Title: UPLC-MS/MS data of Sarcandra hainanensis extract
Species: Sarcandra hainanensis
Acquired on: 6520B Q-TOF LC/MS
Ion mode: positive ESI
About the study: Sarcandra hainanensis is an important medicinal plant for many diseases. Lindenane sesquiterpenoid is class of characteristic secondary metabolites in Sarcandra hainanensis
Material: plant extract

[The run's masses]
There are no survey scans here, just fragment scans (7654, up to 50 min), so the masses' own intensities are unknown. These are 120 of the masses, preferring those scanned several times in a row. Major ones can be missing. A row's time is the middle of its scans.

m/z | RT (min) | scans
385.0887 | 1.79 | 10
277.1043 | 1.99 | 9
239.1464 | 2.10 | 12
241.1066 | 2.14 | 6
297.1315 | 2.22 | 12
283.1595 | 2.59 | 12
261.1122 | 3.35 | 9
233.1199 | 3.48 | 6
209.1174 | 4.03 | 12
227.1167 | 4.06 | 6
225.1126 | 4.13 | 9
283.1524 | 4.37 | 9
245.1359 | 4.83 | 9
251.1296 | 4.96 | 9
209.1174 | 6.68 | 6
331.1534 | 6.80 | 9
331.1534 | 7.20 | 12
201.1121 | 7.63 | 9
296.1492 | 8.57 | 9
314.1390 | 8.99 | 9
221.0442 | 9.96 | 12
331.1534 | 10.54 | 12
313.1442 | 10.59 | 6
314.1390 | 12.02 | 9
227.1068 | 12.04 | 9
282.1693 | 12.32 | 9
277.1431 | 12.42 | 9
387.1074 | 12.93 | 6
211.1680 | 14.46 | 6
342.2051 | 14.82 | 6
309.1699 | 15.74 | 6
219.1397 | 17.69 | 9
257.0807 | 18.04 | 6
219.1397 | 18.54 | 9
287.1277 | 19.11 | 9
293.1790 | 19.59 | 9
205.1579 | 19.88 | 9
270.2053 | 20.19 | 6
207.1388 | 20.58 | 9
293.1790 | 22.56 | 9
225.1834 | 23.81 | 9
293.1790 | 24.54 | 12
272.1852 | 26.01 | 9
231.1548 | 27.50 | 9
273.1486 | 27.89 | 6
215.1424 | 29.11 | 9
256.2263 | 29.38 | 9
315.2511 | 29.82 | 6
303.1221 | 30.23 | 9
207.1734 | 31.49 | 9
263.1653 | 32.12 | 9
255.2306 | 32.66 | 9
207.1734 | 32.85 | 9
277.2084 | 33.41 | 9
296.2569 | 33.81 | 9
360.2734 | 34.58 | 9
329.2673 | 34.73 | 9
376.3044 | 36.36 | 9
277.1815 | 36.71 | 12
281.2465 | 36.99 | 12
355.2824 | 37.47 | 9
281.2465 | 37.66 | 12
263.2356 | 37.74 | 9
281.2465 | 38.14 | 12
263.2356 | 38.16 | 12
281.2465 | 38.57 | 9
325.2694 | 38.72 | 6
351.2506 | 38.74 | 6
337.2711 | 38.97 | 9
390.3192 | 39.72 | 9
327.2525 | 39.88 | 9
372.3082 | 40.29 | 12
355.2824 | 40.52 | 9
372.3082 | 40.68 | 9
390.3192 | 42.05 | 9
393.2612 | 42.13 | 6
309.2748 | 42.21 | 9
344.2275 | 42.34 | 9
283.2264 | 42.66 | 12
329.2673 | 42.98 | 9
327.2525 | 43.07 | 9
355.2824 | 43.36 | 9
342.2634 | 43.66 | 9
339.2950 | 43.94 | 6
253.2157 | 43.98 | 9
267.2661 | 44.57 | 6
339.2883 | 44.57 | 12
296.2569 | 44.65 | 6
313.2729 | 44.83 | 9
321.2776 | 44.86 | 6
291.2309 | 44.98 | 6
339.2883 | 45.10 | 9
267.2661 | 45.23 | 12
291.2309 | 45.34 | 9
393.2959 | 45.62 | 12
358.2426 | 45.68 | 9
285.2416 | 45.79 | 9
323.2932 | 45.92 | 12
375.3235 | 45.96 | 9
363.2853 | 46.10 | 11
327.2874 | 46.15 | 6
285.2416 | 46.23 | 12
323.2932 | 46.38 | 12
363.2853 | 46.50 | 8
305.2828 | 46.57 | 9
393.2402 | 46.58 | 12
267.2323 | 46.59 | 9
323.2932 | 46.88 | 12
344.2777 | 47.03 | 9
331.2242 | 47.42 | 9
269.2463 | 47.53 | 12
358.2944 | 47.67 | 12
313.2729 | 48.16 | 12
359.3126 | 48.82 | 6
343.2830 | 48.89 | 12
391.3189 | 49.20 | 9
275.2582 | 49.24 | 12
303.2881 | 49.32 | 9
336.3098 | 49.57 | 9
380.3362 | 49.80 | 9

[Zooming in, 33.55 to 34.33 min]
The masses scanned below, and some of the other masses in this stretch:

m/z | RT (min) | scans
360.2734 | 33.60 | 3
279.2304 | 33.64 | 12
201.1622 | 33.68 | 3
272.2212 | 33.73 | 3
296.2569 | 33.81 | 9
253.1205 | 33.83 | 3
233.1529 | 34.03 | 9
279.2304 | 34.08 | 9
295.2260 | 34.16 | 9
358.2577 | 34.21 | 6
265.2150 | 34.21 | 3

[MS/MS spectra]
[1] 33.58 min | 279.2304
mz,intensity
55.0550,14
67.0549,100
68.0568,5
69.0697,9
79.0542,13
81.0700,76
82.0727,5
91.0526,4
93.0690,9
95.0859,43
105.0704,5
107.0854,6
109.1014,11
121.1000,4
Ion formula C18H31O2+; adduct and structure open. Confidence 1.00.
Assigned peaks: 109.1014 C8H13+ | 107.0854 C8H11+ | 105.0704 C8H9+ | 95.0859 C7H11+ | 93.0690 C7H9+ | 91.0526 C7H7+ | 81.0700 C6H9+ | 79.0542 C6H7+ | 69.0697 C5H9+ | 67.0549 C5H7+ | 55.0550 C4H7+

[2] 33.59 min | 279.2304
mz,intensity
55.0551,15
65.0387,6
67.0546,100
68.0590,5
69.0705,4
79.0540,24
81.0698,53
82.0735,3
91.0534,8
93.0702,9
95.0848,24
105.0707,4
Ion formula C18H31O2+; adduct and structure open. Confidence 1.00.
Assigned peaks: 95.0848 C7H11+ | 93.0702 C7H9+ | 91.0534 C7H7+ | 81.0698 C6H9+ | 79.0540 C6H7+ | 69.0705 C5H9+ | 67.0546 C5H7+ | 65.0387 C5H5+ | 55.0551 C4H7+

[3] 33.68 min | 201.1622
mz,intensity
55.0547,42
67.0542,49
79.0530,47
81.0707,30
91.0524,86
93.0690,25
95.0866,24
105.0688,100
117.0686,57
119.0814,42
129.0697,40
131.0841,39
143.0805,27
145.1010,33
Ion formula C15H21+; adduct and structure open. Confidence 0.96.
Assigned peaks: 117.0686 C9H9+ loss of C6H12 | 105.0688 C8H9+ loss of C7H12 | 95.0866 C7H11+ | 93.0690 C7H9+ | 91.0524 C7H7+ | 81.0707 C6H9+ | 79.0530 C6H7+ | 67.0542 C5H7+ | 55.0547 C4H7+

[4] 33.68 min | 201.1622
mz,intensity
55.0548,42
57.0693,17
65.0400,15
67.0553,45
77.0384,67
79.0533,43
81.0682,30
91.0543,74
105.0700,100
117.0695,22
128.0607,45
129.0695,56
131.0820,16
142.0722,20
Ion formula C15H21+; adduct and structure open. Confidence 0.96.
Assigned peaks: 117.0695 C9H9+ loss of C6H12 | 105.0700 C8H9+ loss of C7H12 | 91.0543 C7H7+ | 81.0682 C6H9+ | 79.0533 C6H7+ | 77.0384 C6H5+ | 67.0553 C5H7+ | 57.0693 C4H9+ | 55.0548 C4H7+

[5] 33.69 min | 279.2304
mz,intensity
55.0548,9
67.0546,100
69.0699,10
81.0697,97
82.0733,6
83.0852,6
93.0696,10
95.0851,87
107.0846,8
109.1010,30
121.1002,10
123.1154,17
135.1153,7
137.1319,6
Ion formula C18H31O2+; adduct and structure open. Confidence 1.00. Likely class: Fatty Acyls.
Assigned peaks: 137.1319 C10H17+ | 135.1153 C10H15+ | 123.1154 C9H15+ | 109.1010 C8H13+ | 107.0846 C8H11+ | 95.0851 C7H11+ | 93.0696 C7H9+ | 83.0852 C6H11+ | 81.0697 C6H9+ | 69.0699 C5H9+ | 67.0546 C5H7+ | 55.0548 C4H7+

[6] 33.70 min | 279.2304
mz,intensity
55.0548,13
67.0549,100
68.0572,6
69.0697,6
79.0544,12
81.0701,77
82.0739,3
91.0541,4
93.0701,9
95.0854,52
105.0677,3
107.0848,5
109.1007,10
C18H31O2+; most likely C18H30O2 as [M+H]+. No structure assigned. Confidence 0.70. Likely class: Fatty Acyls.
Assigned peaks: 109.1007 C8H13+ | 107.0848 C8H11+ | 95.0854 C7H11+ | 93.0701 C7H9+ | 81.0701 C6H9+ | 79.0544 C6H7+ | 69.0697 C5H9+ | 67.0549 C5H7+ | 55.0548 C4H7+

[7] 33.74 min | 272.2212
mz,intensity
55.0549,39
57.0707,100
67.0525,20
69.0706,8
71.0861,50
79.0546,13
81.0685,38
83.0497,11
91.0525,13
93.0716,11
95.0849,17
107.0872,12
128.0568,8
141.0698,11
Ion formula C15H30NO3+; adduct and structure open. Confidence 1.00.
Assigned peaks: 95.0849 C7H11+ | 91.0525 C7H7+ | 83.0497 C5H7O+ | 81.0685 C6H9+ | 79.0546 C6H7+ | 71.0861 C5H11+ | 69.0706 C5H9+ | 67.0525 C5H7+ | 57.0707 C4H9+ | 55.0549 C4H7+
Possible structures for C15H29NO3 [M+H]+ (probability): N-Dodecanoyl-N-methylglycine, CCCCCCCCCCCC(=O)N(C)CC(=O)O, p=0.12 | something else, p=0.88

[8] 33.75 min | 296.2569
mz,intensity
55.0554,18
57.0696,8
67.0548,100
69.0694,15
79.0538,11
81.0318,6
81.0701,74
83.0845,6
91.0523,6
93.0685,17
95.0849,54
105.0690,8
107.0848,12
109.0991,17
Ion formula C18H34NO2+; adduct and structure open. This scan alone may not settle the call. Confidence 0.97.
Assigned peaks: 109.0991 C8H13+ | 107.0848 C8H11+ | 105.0690 C8H9+ | 95.0849 C7H11+ | 93.0685 C7H9+ | 91.0523 C7H7+ | 83.0845 C6H11+ | 81.0701 C6H9+ | 81.0318 C5H5O+ | 79.0538 C6H7+ | 69.0694 C5H9+ | 67.0548 C5H7+ | 57.0696 C4H9+ | 55.0554 C4H7+

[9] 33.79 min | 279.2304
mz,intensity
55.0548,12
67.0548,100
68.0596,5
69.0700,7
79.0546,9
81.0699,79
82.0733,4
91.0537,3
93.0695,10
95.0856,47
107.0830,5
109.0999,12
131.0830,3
C18H31O2+; most likely C18H30O2 as [M+H]+. No structure assigned. Confidence 0.70. Likely class: Fatty Acyls.
Assigned peaks: 109.0999 C8H13+ | 95.0856 C7H11+ | 93.0695 C7H9+ | 81.0699 C6H9+ | 79.0546 C6H7+ | 69.0700 C5H9+ | 67.0548 C5H7+ | 55.0548 C4H7+

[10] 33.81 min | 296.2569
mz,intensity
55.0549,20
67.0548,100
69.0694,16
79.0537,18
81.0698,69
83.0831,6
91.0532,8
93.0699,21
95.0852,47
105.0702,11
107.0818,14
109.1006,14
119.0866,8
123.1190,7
Ion formula C18H34NO2+; adduct and structure open. This scan alone may not settle the call. Confidence 0.97.
Assigned peaks: 109.1006 C8H13+ | 105.0702 C8H9+ | 95.0852 C7H11+ | 93.0699 C7H9+ | 91.0532 C7H7+ | 81.0698 C6H9+ | 79.0537 C6H7+ | 69.0694 C5H9+ | 67.0548 C5H7+ | 55.0549 C4H7+

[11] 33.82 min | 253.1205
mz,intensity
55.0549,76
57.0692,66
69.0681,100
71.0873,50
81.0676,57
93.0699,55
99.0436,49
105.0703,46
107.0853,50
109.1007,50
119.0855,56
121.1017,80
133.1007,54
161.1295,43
Tentative composition C17H17O2+. The call may need more than this one scan.

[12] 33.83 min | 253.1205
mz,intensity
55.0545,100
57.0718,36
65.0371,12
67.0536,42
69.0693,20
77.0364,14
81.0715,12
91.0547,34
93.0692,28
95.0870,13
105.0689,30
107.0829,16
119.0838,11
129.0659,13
Fragments with one fitting formula: 91.0547 C7H7+, 69.0693 C5H9+, 55.0545 C4H7+. Formula: undetermined. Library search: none.

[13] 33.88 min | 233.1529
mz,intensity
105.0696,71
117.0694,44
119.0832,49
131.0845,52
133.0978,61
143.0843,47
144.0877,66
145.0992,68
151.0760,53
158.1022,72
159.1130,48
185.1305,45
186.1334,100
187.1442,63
C15H21O2+; most likely C15H20O2 as [M+H]+. No structure assigned.

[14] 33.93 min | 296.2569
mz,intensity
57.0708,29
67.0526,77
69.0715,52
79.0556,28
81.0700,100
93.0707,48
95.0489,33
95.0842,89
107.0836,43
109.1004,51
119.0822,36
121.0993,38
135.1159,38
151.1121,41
C18H34NO2+; most likely C18H30O2 as [M+NH4]+. No structure assigned. This scan alone may not settle the call. Confidence 0.74.
Assigned peaks: 151.1121 C10H15O+ | 135.1159 C10H15+ | 109.1004 C8H13+ | 107.0836 C8H11+ | 95.0842 C7H11+ | 95.0489 C6H7O+ | 93.0707 C7H9+ | 81.0700 C6H9+ | 67.0526 C5H7+ | 57.0708 C4H9+

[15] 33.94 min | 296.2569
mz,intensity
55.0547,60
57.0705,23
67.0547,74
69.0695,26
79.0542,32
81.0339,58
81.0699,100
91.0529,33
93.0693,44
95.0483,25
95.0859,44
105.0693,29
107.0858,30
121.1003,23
C18H34NO2+; most likely C18H30O2 as [M+NH4]+. No structure assigned. Confidence 0.79.
Assigned peaks: 107.0858 C8H11+ | 105.0693 C8H9+ | 95.0859 C7H11+ | 95.0483 C6H7O+ | 93.0693 C7H9+ | 91.0529 C7H7+ | 81.0699 C6H9+ | 81.0339 C5H5O+ | 79.0542 C6H7+ | 69.0695 C5H9+ | 67.0547 C5H7+ | 57.0705 C4H9+ | 55.0547 C4H7+

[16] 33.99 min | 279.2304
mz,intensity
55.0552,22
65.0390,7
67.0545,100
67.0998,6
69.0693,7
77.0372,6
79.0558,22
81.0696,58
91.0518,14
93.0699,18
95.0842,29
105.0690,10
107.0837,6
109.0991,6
C18H31O2+; most likely C18H30O2 as [M+H]+. No structure assigned. Confidence 0.73. Likely class: Fatty Acyls.
Assigned peaks: 109.0991 C8H13+ | 107.0837 C8H11+ | 105.0690 C8H9+ | 95.0842 C7H11+ | 93.0699 C7H9+ | 81.0696 C6H9+ | 77.0372 C6H5+ | 69.0693 C5H9+ | 67.0545 C5H7+ | 65.0390 C5H5+ | 55.0552 C4H7+

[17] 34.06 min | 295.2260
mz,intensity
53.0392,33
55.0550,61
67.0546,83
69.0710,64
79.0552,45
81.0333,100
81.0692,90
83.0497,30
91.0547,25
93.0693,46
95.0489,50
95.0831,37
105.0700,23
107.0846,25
Tentatively the lipid FA 18:3;O (C18H30O3, [M+H]+). Confidence 0.55.
Assigned peaks: 107.0846 C8H11+ | 105.0700 C8H9+ | 95.0489 C6H7O+ | 93.0693 C7H9+ | 91.0547 C7H7+ | 83.0497 C5H7O+ | 81.0692 C6H9+ | 81.0333 C5H5O+ | 79.0552 C6H7+ | 69.0710 C5H9+ | 67.0546 C5H7+ | 55.0550 C4H7+ | 53.0392 C4H5+

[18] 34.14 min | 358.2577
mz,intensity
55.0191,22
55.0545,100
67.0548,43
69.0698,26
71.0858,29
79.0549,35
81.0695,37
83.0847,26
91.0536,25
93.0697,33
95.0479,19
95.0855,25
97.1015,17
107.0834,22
C19H36NO5+; most likely C19H32O5 as [M+NH4]+. No structure assigned. Confidence 0.87.
Assigned peaks: 107.0834 C8H11+ | 97.1015 C7H13+ | 95.0855 C7H11+ | 95.0479 C6H7O+ | 93.0697 C7H9+ | 91.0536 C7H7+ | 83.0847 C6H11+ | 81.0695 C6H9+ | 79.0549 C6H7+ | 71.0858 C5H11+ | 69.0698 C5H9+ | 67.0548 C5H7+ | 55.0545 C4H7+ | 55.0191 C3H3O+

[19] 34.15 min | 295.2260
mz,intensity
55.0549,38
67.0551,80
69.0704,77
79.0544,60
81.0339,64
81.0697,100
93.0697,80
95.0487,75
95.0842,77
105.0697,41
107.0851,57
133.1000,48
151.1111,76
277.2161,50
Ion formula C18H31O3+; adduct and structure open. Confidence 1.00.
Assigned peaks: 277.2161 C18H29O2+ loss of H2O | 151.1111 C10H15O+ | 107.0851 C8H11+ | 105.0697 C8H9+ | 95.0842 C7H11+ | 95.0487 C6H7O+ | 93.0697 C7H9+ | 81.0697 C6H9+ | 81.0339 C5H5O+ | 79.0544 C6H7+ | 69.0704 C5H9+ | 67.0551 C5H7+ | 55.0549 C4H7+

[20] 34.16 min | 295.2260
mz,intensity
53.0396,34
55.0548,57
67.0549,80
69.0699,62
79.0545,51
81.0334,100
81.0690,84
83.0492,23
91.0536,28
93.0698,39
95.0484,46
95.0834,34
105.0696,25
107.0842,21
Tentatively the lipid FA 18:3;O (C18H30O3, [M+H]+). Confidence 0.55.
Assigned peaks: 107.0842 C8H11+ | 105.0696 C8H9+ | 95.0484 C6H7O+ | 93.0698 C7H9+ | 91.0536 C7H7+ | 83.0492 C5H7O+ | 81.0690 C6H9+ | 81.0334 C5H5O+ | 79.0545 C6H7+ | 69.0699 C5H9+ | 67.0549 C5H7+ | 55.0548 C4H7+ | 53.0396 C4H5+

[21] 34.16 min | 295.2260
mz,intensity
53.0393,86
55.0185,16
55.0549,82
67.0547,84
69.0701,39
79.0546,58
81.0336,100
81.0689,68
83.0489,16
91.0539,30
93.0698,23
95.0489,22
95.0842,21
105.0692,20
C18H31O3+; most likely C18H30O3 as [M+H]+. No structure assigned. Confidence 0.98.
Assigned peaks: 105.0692 C8H9+ | 95.0842 C7H11+ | 95.0489 C6H7O+ | 93.0698 C7H9+ | 91.0539 C7H7+ | 83.0489 C5H7O+ | 81.0689 C6H9+ | 81.0336 C5H5O+ | 79.0546 C6H7+ | 69.0701 C5H9+ | 67.0547 C5H7+ | 55.0549 C4H7+ | 55.0185 C3H3O+ | 53.0393 C4H5+

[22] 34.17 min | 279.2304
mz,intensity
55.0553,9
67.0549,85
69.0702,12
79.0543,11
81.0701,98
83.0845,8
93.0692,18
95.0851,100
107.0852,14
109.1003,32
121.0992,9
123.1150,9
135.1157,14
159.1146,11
Ion formula C18H31O2+; adduct and structure open. Confidence 1.00. Likely class: Fatty Acyls.
Assigned peaks: 135.1157 C10H15+ | 123.1150 C9H15+ | 109.1003 C8H13+ | 107.0852 C8H11+ | 95.0851 C7H11+ | 93.0692 C7H9+ | 83.0845 C6H11+ | 81.0701 C6H9+ | 79.0543 C6H7+ | 69.0702 C5H9+ | 67.0549 C5H7+ | 55.0553 C4H7+

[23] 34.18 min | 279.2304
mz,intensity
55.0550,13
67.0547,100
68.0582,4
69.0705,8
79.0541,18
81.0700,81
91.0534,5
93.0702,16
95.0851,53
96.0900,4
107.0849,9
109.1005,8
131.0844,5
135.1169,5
Ion formula C18H31O2+; adduct and structure open. Confidence 1.00. Likely class: Fatty Acyls.
Assigned peaks: 135.1169 C10H15+ | 109.1005 C8H13+ | 107.0849 C8H11+ | 95.0851 C7H11+ | 93.0702 C7H9+ | 91.0534 C7H7+ | 81.0700 C6H9+ | 79.0541 C6H7+ | 69.0705 C5H9+ | 67.0547 C5H7+ | 55.0550 C4H7+

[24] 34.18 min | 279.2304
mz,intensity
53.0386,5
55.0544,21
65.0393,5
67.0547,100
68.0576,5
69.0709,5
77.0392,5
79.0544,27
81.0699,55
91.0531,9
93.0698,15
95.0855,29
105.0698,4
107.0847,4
Ion formula C18H31O2+; adduct and structure open. Confidence 1.00.
Assigned peaks: 95.0855 C7H11+ | 93.0698 C7H9+ | 91.0531 C7H7+ | 81.0699 C6H9+ | 79.0544 C6H7+ | 77.0392 C6H5+ | 69.0709 C5H9+ | 67.0547 C5H7+ | 65.0393 C5H5+ | 55.0544 C4H7+ | 53.0386 C4H5+

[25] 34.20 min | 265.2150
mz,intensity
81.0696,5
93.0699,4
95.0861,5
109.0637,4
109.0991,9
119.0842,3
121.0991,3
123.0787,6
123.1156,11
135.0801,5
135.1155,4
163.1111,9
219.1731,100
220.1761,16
C17H29O2+; most likely C17H28O2 as [M+H]+. No structure assigned. Confidence 0.92.
Assigned peaks: 219.1731 C15H23O+ loss of C2H6O | 163.1111 C11H15O+ | 135.1155 C10H15+ | 135.0801 C9H11O+ | 123.1156 C9H15+ | 123.0787 C8H11O+ | 109.0991 C8H13+ | 109.0637 C7H9O+ | 95.0861 C7H11+ | 81.0696 C6H9+
Possible structures for C17H28O2 [M+H]+ (probability): CCOC(C)(C)C1CCC(C)C2CC(=O)C(C)=C2C1 (in silico), p=0.07 | CCOC1(C)CCC(C(C)C)C2C=C(C)C(=O)CC21 (in silico), p=0.06 | CCOC(=O)C1C(C)=CCC2C(C)(C)CCCC12C, p=0.04 | something else, p=0.83

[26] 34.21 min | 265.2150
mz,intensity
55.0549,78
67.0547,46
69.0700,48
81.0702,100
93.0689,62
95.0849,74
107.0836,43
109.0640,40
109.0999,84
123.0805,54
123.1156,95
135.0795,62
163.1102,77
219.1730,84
Ion formula C17H29O2+; adduct and structure open. Confidence 0.99.
Assigned peaks: 219.1730 C15H23O+ loss of C2H6O | 163.1102 C11H15O+ | 135.0795 C9H11O+ | 123.1156 C9H15+ | 123.0805 C8H11O+ | 109.0999 C8H13+ | 109.0640 C7H9O+ | 107.0836 C8H11+ | 95.0849 C7H11+ | 93.0689 C7H9+ | 81.0702 C6H9+ | 69.0700 C5H9+ | 67.0547 C5H7+ | 55.0549 C4H7+

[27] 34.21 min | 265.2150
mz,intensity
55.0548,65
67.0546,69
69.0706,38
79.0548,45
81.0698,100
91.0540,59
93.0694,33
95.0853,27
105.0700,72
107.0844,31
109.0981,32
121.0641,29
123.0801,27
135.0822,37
Ion formula C17H29O2+; adduct and structure open. Confidence 0.92.
Assigned peaks: 123.0801 C8H11O+ | 121.0641 C8H9O+ | 107.0844 C8H11+ | 105.0700 C8H9+ | 95.0853 C7H11+ | 93.0694 C7H9+ | 91.0540 C7H7+ | 81.0698 C6H9+ | 79.0548 C6H7+ | 69.0706 C5H9+ | 67.0546 C5H7+ | 55.0548 C4H7+

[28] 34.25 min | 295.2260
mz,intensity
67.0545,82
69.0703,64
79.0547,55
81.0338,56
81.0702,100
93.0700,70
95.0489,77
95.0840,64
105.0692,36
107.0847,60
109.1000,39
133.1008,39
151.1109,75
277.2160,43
C18H31O3+; most likely C18H30O3 as [M+H]+. No structure assigned. Confidence 0.98. Likely class: Fatty Acyls.
Assigned peaks: 277.2160 C18H29O2+ loss of H2O | 151.1109 C10H15O+ | 109.1000 C8H13+ | 107.0847 C8H11+ | 105.0692 C8H9+ | 95.0840 C7H11+ | 95.0489 C6H7O+ | 93.0700 C7H9+ | 81.0702 C6H9+ | 81.0338 C5H5O+ | 79.0547 C6H7+ | 69.0703 C5H9+ | 67.0545 C5H7+

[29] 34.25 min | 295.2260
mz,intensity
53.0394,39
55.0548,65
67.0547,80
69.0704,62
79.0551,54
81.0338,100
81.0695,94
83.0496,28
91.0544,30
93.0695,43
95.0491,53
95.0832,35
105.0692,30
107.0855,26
Ion formula C18H31O3+; adduct and structure open. Confidence 1.00.
Assigned peaks: 107.0855 C8H11+ | 105.0692 C8H9+ | 95.0491 C6H7O+ | 93.0695 C7H9+ | 91.0544 C7H7+ | 83.0496 C5H7O+ | 81.0695 C6H9+ | 81.0338 C5H5O+ | 79.0551 C6H7+ | 69.0704 C5H9+ | 67.0547 C5H7+ | 55.0548 C4H7+ | 53.0394 C4H5+

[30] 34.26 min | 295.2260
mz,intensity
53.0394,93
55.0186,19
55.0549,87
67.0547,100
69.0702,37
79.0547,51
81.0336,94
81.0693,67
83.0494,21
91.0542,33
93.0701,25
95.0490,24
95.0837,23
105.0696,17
C18H31O3+; most likely C18H30O3 as [M+H]+. No structure assigned. Confidence 0.98.
Assigned peaks: 105.0696 C8H9+ | 95.0837 C7H11+ | 95.0490 C6H7O+ | 93.0701 C7H9+ | 91.0542 C7H7+ | 83.0494 C5H7O+ | 81.0693 C6H9+ | 81.0336 C5H5O+ | 79.0547 C6H7+ | 69.0702 C5H9+ | 67.0547 C5H7+ | 55.0549 C4H7+ | 55.0186 C3H3O+ | 53.0394 C4H5+

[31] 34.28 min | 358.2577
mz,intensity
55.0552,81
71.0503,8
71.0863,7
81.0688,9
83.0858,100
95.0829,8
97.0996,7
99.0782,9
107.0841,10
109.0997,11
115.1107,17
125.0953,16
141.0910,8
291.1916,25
Ion formula C19H36NO5+; adduct and structure open. Confidence 0.95.
Assigned peaks: 291.1916 C18H27O3+ | 141.0910 C8H13O2+ | 125.0953 C8H13O+ | 115.1107 C7H15O+ | 109.0997 C8H13+ | 107.0841 C8H11+ | 97.0996 C7H13+ | 83.0858 C6H11+ | 81.0688 C6H9+ | 71.0863 C5H11+ | 71.0503 C4H7O+ | 55.0552 C4H7+

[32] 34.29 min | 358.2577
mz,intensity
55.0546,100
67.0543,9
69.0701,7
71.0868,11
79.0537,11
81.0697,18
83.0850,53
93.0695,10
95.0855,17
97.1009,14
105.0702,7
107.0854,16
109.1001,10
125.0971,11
Ion formula C19H36NO5+; adduct and structure open. Confidence 0.95.
Assigned peaks: 109.1001 C8H13+ | 107.0854 C8H11+ | 105.0702 C8H9+ | 97.1009 C7H13+ | 95.0855 C7H11+ | 93.0695 C7H9+ | 83.0850 C6H11+ | 81.0697 C6H9+ | 79.0537 C6H7+ | 69.0701 C5H9+ | 67.0543 C5H7+ | 55.0546 C4H7+

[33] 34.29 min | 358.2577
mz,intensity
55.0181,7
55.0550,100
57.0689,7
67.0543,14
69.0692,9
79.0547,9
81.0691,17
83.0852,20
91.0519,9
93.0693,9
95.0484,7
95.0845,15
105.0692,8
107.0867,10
Ion formula C19H36NO5+; adduct and structure open. Confidence 0.95.
Assigned peaks: 105.0692 C8H9+ | 95.0845 C7H11+ | 95.0484 C6H7O+ | 93.0693 C7H9+ | 83.0852 C6H11+ | 81.0691 C6H9+ | 79.0547 C6H7+ | 69.0692 C5H9+ | 67.0543 C5H7+ | 57.0689 C4H9+ | 55.0550 C4H7+ | 55.0181 C3H3O+

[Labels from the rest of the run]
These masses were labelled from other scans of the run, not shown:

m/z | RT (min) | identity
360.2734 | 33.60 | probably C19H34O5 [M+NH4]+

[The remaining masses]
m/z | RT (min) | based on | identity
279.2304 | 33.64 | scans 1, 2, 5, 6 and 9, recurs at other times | probably C18H30O2 [M+H]+ (perhaps background, or a peak's tail)
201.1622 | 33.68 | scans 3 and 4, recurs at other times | C15H21+ (perhaps background, or a peak's tail)
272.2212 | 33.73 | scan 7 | C15H30NO3+
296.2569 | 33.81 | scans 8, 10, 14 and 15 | probably C18H30O2 [M+NH4]+
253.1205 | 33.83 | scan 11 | tentatively C17H17O2+
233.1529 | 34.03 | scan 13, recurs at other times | probably C15H20O2 [M+H]+ (perhaps background, or a peak's tail)
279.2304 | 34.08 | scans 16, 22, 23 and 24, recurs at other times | probably C18H30O2 [M+H]+ (perhaps background, or a peak's tail)
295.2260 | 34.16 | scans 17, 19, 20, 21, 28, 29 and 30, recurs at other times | tentatively FA 18:3;O, C18H30O3 [M+H]+ (perhaps background, or a peak's tail)
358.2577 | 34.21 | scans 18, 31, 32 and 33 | probably C19H32O5 [M+NH4]+
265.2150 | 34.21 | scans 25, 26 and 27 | probably C17H28O2 [M+H]+